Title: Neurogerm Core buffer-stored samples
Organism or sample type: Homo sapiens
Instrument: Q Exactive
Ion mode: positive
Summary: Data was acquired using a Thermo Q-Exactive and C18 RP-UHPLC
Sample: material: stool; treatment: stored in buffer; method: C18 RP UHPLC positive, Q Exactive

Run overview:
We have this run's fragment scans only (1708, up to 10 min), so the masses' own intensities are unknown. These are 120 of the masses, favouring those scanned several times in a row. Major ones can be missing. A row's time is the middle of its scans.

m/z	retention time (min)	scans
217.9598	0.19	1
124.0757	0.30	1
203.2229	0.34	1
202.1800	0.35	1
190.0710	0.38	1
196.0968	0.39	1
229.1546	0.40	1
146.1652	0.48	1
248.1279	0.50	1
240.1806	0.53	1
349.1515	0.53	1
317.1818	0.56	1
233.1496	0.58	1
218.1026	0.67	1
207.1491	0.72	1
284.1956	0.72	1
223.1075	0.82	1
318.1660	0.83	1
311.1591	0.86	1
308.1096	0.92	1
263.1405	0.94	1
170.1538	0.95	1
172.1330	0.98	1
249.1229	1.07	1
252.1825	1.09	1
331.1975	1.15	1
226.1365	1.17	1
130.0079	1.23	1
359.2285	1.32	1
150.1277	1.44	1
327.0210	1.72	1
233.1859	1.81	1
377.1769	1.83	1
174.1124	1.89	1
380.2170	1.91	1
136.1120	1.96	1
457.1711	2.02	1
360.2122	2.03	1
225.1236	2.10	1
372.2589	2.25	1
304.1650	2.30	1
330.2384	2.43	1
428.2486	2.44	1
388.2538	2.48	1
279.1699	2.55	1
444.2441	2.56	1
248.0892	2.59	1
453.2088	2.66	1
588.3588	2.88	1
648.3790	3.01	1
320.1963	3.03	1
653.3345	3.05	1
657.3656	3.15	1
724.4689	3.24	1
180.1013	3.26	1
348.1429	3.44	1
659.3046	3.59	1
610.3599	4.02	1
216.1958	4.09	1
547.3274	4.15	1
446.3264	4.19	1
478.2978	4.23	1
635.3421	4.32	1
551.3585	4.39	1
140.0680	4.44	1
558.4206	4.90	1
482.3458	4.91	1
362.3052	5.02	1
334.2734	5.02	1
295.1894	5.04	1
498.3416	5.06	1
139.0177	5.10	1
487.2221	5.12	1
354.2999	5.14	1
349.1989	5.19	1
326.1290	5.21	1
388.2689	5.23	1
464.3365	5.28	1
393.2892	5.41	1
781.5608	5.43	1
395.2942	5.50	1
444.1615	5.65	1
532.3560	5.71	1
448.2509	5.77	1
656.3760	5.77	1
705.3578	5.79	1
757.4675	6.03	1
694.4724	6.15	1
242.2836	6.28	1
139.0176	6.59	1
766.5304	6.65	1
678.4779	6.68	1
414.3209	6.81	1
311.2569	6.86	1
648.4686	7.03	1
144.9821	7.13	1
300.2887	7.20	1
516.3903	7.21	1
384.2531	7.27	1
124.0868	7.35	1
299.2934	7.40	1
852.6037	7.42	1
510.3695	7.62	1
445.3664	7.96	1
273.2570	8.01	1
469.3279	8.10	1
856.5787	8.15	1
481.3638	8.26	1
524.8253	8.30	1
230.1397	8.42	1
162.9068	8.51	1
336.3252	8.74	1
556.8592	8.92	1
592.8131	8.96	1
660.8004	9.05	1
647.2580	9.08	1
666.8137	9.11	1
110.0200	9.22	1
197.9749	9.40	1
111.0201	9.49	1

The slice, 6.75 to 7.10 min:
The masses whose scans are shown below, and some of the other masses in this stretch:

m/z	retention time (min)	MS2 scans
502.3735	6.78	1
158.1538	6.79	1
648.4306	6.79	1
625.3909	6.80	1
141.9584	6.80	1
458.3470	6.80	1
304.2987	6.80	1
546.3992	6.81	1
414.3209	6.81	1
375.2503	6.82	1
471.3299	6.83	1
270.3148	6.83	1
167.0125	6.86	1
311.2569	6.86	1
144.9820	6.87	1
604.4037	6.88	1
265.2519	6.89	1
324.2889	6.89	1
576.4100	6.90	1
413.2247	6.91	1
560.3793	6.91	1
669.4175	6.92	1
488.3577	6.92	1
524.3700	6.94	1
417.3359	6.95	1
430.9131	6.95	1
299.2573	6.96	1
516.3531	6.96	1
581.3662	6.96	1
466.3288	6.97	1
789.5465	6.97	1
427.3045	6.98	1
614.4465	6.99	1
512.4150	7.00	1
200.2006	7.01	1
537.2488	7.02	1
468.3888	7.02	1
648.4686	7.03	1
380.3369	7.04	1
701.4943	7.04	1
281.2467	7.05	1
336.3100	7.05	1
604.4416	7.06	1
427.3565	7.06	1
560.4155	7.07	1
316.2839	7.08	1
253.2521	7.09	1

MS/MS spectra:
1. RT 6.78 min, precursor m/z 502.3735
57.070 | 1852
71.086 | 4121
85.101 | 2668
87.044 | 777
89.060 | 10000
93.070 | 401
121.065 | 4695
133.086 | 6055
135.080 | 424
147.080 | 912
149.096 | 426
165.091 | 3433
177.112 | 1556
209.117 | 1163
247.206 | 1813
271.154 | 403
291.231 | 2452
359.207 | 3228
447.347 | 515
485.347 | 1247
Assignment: Neutral losses: NH3 to 485.347. Ion C27H52NO7+, likely [M+NH4]+ of C27H48O7; structure open. Estimated probability 0.98.
Ranked candidates for C27H48O7 [M+NH4]+:
21% CCCCCCC(C)(C)c1ccc(OCCOCCOCCOCCOCCOCCO)cc1
14% CCCCCCCCCc1ccc(OCCOCCOCCOCCOCCOCCO)cc1
65% none of these

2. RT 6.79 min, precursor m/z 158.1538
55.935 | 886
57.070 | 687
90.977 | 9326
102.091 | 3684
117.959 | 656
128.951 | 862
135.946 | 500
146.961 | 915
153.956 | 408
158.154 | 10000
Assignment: Neutral losses: C4H8 to 102.091. Fragment formulas: 102.091 C5H12NO+, 57.070 C4H9+. Ion C9H20NO+, likely [M+H]+ of C9H19NO; structure open.

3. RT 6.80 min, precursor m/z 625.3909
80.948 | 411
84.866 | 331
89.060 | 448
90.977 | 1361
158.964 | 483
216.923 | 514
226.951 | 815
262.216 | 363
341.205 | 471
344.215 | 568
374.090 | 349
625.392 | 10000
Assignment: Best ion formula, uncertain: C32H58NaO10+. Another ion of the same compound would help confirm this.

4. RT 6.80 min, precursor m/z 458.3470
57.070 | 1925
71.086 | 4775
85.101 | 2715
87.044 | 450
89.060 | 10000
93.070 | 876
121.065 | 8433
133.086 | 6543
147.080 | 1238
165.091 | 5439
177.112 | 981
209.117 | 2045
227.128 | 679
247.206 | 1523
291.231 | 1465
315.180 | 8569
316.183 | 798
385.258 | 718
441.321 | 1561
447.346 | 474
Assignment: Neutral losses: NH3 to 441.321. Ion C25H48NO6+, likely [M+NH4]+ of C25H44O6; structure open. Estimated probability 0.98.
Ranked candidates for C25H44O6 [M+NH4]+:
28% CCCCCCC(C)(C)c1ccc(OCCOCCOCCOCCOCCO)cc1
14% CCCCCCCCCc1ccc(OCCOCCOCCOCCOCCO)cc1
58% none of these

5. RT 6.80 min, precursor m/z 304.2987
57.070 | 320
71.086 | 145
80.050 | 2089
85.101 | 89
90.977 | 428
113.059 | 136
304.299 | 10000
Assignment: Fragments: 85.101 C6H13+, 80.050 C5H6N+, 71.086 C5H11+, 57.070 C4H9+. Tentatively Cetylpyridinium, CCCCCCCCCCCCCCCC[n+]1ccccc1 or a related isomer (C21H38N, [M]+). Estimated probability 0.52.

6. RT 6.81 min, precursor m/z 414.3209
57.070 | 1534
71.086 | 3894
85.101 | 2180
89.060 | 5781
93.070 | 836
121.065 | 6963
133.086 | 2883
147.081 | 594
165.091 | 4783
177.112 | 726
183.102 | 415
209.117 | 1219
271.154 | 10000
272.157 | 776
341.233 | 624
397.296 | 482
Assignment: Tentatively nonoxynol 4, CCCCCCCCCc1ccc(OCCOCCOCCOCCO)cc1 or a related isomer (C23H40O5, [M+NH4]+). Estimated probability 0.51.

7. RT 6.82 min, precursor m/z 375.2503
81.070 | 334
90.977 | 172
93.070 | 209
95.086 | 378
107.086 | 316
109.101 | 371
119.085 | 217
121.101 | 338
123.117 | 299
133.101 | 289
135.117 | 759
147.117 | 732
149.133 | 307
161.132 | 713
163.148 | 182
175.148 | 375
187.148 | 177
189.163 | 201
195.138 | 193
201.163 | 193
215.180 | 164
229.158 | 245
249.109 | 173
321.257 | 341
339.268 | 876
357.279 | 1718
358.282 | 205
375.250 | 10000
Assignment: Best ion formula, uncertain: C21H36NaO4+. Another ion of the same compound would help confirm this. Estimated probability 0.51.

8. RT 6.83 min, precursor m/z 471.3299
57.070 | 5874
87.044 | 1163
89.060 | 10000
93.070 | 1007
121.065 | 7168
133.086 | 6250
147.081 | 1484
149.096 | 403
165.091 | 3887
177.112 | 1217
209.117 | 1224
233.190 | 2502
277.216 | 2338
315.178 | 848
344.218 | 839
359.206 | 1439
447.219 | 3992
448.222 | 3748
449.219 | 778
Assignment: Tentatively CC(C)(C)CC(C)(C)c1ccc(OCCOCCOCCOCCOCCOCCO)cc1 (C26H46O7, [M+H]+). Estimated probability 0.67.
Ranked candidates for C26H46O7 [M+H]+:
67% CC(C)(C)CC(C)(C)c1ccc(OCCOCCOCCOCCOCCOCCO)cc1
33% none of these

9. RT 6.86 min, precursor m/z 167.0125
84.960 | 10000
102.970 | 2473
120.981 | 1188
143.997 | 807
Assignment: Likely inorganic or metal-containing ion. Estimated probability 0.80.

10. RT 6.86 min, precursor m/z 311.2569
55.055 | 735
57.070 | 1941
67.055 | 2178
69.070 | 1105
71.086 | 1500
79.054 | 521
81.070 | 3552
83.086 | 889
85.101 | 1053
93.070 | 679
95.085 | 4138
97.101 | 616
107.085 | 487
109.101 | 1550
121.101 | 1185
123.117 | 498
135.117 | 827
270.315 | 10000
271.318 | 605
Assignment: The ion is C19H35O3+. Estimated probability 1.00.

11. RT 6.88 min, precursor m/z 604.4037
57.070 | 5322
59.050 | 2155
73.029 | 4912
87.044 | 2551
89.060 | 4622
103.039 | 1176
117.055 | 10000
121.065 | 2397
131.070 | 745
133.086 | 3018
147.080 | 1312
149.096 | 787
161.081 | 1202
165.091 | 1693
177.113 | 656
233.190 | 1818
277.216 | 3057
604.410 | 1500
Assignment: Assigned product ions: 117.055 C5H9O3+, 73.029 C3H5O2+, 57.070 C4H9+. Ion C31H58NO10+, likely [M+NH4]+ of C31H54O10; structure open. Estimated probability 0.73.
Ranked candidates for C31H54O10 [M+NH4]+:
17% CC(C)(C)CC(C)(C)c1ccc(OCCOCCOCCOCCOCCOCCOCCOCCOC=O)cc1 (in silico)
83% none of these

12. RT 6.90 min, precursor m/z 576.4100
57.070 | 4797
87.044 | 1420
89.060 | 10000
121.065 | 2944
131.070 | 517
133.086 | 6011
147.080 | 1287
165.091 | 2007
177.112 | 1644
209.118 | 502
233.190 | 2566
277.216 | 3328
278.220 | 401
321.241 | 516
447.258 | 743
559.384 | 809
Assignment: Tentatively Anapoe-X-114, CC(C)(C)CC(C)(C)c1ccc(OCCOCCOCCOCCOCCOCCOCCOCCO)cc1 (C30H54O9, [M+NH4]+). Estimated probability 0.54.
Ranked candidates for C30H54O9 [M+NH4]+:
54% Anapoe-X-114, CC(C)(C)CC(C)(C)c1ccc(OCCOCCOCCOCCOCCOCCOCCOCCO)cc1
11% CCCCCCCCc1ccc(OCCOCCOCCOCCOCCOCCOCCOCCO)cc1
35% none of these

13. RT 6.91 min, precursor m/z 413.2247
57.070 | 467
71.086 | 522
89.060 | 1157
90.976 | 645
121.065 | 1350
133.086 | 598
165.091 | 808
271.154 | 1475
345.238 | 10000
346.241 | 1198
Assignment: Small ions: 133.086 C6H13O3+, 121.065 C8H9O+, 89.060 C4H9O2+, 71.086 C5H11+.

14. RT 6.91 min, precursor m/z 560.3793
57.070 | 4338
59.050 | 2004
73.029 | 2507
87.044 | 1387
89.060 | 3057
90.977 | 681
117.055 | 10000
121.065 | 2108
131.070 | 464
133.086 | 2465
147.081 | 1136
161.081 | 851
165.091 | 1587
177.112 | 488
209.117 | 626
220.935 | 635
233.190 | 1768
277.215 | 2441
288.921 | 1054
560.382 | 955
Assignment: Ion C29H54NO9+, likely [M+NH4]+ of C29H50O9; structure open. Estimated probability 0.78. Class: Benzene and substituted derivatives.
Ranked candidates for C29H50O9 [M+NH4]+:
16% CC(C)(C)CC(C)(C)c1ccc(OCCOCCOCCOCCOCCOCCOCCOC=O)cc1 (in silico)
84% none of these

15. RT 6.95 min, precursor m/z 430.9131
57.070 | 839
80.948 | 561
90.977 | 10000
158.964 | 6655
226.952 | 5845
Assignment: Likely salt cluster ion. Estimated probability 0.84.

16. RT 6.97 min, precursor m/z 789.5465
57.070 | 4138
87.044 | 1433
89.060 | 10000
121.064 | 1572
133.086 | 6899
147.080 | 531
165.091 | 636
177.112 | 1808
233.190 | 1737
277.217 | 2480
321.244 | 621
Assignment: Small ions: 133.086 C6H13O3+, 89.060 C4H9O2+, 87.044 C4H7O2+, 57.070 C4H9+.

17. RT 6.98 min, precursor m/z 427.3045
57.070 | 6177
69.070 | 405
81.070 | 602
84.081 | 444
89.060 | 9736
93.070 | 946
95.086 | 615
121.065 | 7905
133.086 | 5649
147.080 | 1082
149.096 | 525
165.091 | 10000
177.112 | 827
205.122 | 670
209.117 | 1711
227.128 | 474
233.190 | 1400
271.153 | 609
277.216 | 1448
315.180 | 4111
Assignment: Tentatively CC(C)(C)CC(C)(C)c1ccc(OCCOCCOCCOCCOCCO)cc1 (C24H42O6, [M+H]+). Estimated probability 0.69. Class: Benzene and substituted derivatives.
Ranked candidates for C24H42O6 [M+H]+:
69% CC(C)(C)CC(C)(C)c1ccc(OCCOCCOCCOCCOCCO)cc1
31% none of these

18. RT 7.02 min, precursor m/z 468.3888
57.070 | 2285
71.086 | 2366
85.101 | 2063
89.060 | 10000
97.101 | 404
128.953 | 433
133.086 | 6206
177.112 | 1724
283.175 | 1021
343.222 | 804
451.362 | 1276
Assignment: Neutral losses: NH3 to 451.362. Tentatively Hexaethylene glycol monododecyl ether, CCCCCCCCCCCCOCCOCCOCCOCCOCCOCCO or a related isomer (C24H50O7, [M+NH4]+). Estimated probability 0.56. Class: Organooxygen compounds.

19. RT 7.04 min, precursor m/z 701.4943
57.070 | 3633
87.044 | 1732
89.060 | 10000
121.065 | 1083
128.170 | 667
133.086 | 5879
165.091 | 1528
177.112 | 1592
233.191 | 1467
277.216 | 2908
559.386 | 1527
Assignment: Small ions: 89.060 C4H9O2+, 87.044 C4H7O2+, 57.070 C4H9+. Candidate ion formulas, none certain: C37H69N2O10+, score 0.20.

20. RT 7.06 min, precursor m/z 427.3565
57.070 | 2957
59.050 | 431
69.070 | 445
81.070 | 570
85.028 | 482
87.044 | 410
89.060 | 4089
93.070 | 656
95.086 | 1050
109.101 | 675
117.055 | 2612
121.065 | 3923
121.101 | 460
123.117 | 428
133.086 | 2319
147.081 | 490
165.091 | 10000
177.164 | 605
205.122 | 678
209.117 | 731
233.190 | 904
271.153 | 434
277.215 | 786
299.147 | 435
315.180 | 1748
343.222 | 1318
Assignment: Ion C29H47O2+, likely [M+H]+ of C29H46O2; structure open. This scan alone may not settle the call. Estimated probability 0.73.
Ranked candidates for C29H46O2 [M+H]+:
29% CC(C)=CCCC(C)=CCCC(C)CCCC1(C)CCc2c(C)c(O)c(C)c(C)c2O1
4% CC(C)=CCCC(C)=CCCC(C)=CCCC(C)CCc1c(C)c(O)c(C)c(C)c1O
67% none of these

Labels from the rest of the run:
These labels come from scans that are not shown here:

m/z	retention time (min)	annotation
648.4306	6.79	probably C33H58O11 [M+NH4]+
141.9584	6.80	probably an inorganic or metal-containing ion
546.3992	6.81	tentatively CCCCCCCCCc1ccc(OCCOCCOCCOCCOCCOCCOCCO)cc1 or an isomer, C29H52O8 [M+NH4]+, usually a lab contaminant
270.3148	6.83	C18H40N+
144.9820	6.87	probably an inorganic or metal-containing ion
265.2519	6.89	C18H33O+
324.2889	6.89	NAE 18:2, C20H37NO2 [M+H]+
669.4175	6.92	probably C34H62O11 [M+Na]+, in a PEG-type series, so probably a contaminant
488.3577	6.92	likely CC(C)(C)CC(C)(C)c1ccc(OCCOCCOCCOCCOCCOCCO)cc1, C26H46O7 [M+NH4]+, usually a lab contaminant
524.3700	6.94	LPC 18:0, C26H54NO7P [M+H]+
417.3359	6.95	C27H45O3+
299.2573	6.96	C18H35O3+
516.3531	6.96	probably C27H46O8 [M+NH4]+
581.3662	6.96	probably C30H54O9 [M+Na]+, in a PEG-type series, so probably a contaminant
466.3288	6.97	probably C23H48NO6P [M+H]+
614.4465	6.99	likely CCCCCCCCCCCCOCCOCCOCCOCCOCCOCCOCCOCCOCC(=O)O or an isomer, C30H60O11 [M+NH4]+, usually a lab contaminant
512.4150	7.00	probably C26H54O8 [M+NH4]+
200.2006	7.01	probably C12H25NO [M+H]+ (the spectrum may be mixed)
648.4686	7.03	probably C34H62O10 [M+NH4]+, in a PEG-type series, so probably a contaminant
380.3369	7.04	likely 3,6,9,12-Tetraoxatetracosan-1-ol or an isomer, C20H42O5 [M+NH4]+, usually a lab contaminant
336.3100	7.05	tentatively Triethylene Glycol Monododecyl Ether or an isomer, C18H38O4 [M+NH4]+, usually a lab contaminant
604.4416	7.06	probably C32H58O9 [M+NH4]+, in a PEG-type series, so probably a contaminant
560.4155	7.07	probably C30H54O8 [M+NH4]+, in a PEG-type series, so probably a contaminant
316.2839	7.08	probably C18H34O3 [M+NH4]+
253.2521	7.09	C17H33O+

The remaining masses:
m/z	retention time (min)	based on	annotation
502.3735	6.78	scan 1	probably C27H48O7 [M+NH4]+, in a PEG-type series, so probably a contaminant
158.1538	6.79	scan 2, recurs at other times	probably C9H19NO [M+H]+ (perhaps background, or a peak's tail)
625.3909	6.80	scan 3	tentatively C32H58NaO10+, in a PEG-type series, so probably a contaminant
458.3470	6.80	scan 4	probably C25H44O6 [M+NH4]+, in a PEG-type series, so probably a contaminant
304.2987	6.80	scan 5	tentatively Cetylpyridinium or an isomer, C21H38N [M]+, usually a lab contaminant
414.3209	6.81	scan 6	tentatively nonoxynol 4 or an isomer, C23H40O5 [M+NH4]+, usually a lab contaminant
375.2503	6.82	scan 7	tentatively C21H36NaO4+
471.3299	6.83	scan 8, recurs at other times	tentatively CC(C)(C)CC(C)(C)c1ccc(OCCOCCOCCOCCOCCOCCO)cc1, C26H46O7 [M+H]+, usually a lab contaminant (perhaps background, or a peak's tail)
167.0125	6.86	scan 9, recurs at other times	probably an inorganic or metal-containing ion (perhaps background, or a peak's tail)
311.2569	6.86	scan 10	C19H35O3+
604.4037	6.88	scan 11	probably C31H54O10 [M+NH4]+
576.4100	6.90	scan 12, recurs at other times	tentatively Anapoe-X-114, C30H54O9 [M+NH4]+, usually a lab contaminant (perhaps background, or a peak's tail)
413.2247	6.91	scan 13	no label
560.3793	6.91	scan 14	probably C29H50O9 [M+NH4]+
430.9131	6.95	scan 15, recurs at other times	probably a salt cluster ion (perhaps background, or a peak's tail)
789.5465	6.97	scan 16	no label
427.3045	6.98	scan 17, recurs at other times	tentatively CC(C)(C)CC(C)(C)c1ccc(OCCOCCOCCOCCOCCO)cc1, C24H42O6 [M+H]+, usually a lab contaminant (perhaps background, or a peak's tail)
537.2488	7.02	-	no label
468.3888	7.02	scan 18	tentatively Hexaethylene glycol monododecyl ether or an isomer, C24H50O7 [M+NH4]+, usually a lab contaminant
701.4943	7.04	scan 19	no label
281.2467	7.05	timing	probably [M+H-H2O]+ of the molecule that gives 316.2839 (C18H34O3)
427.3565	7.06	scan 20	probably C29H46O2 [M+H]+

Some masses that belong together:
- At 7.08 min, 2 masses probably come from one molecule, C18H34O3: 316.2839 [M+NH4]+ and 281.2467 [M+H-H2O]+.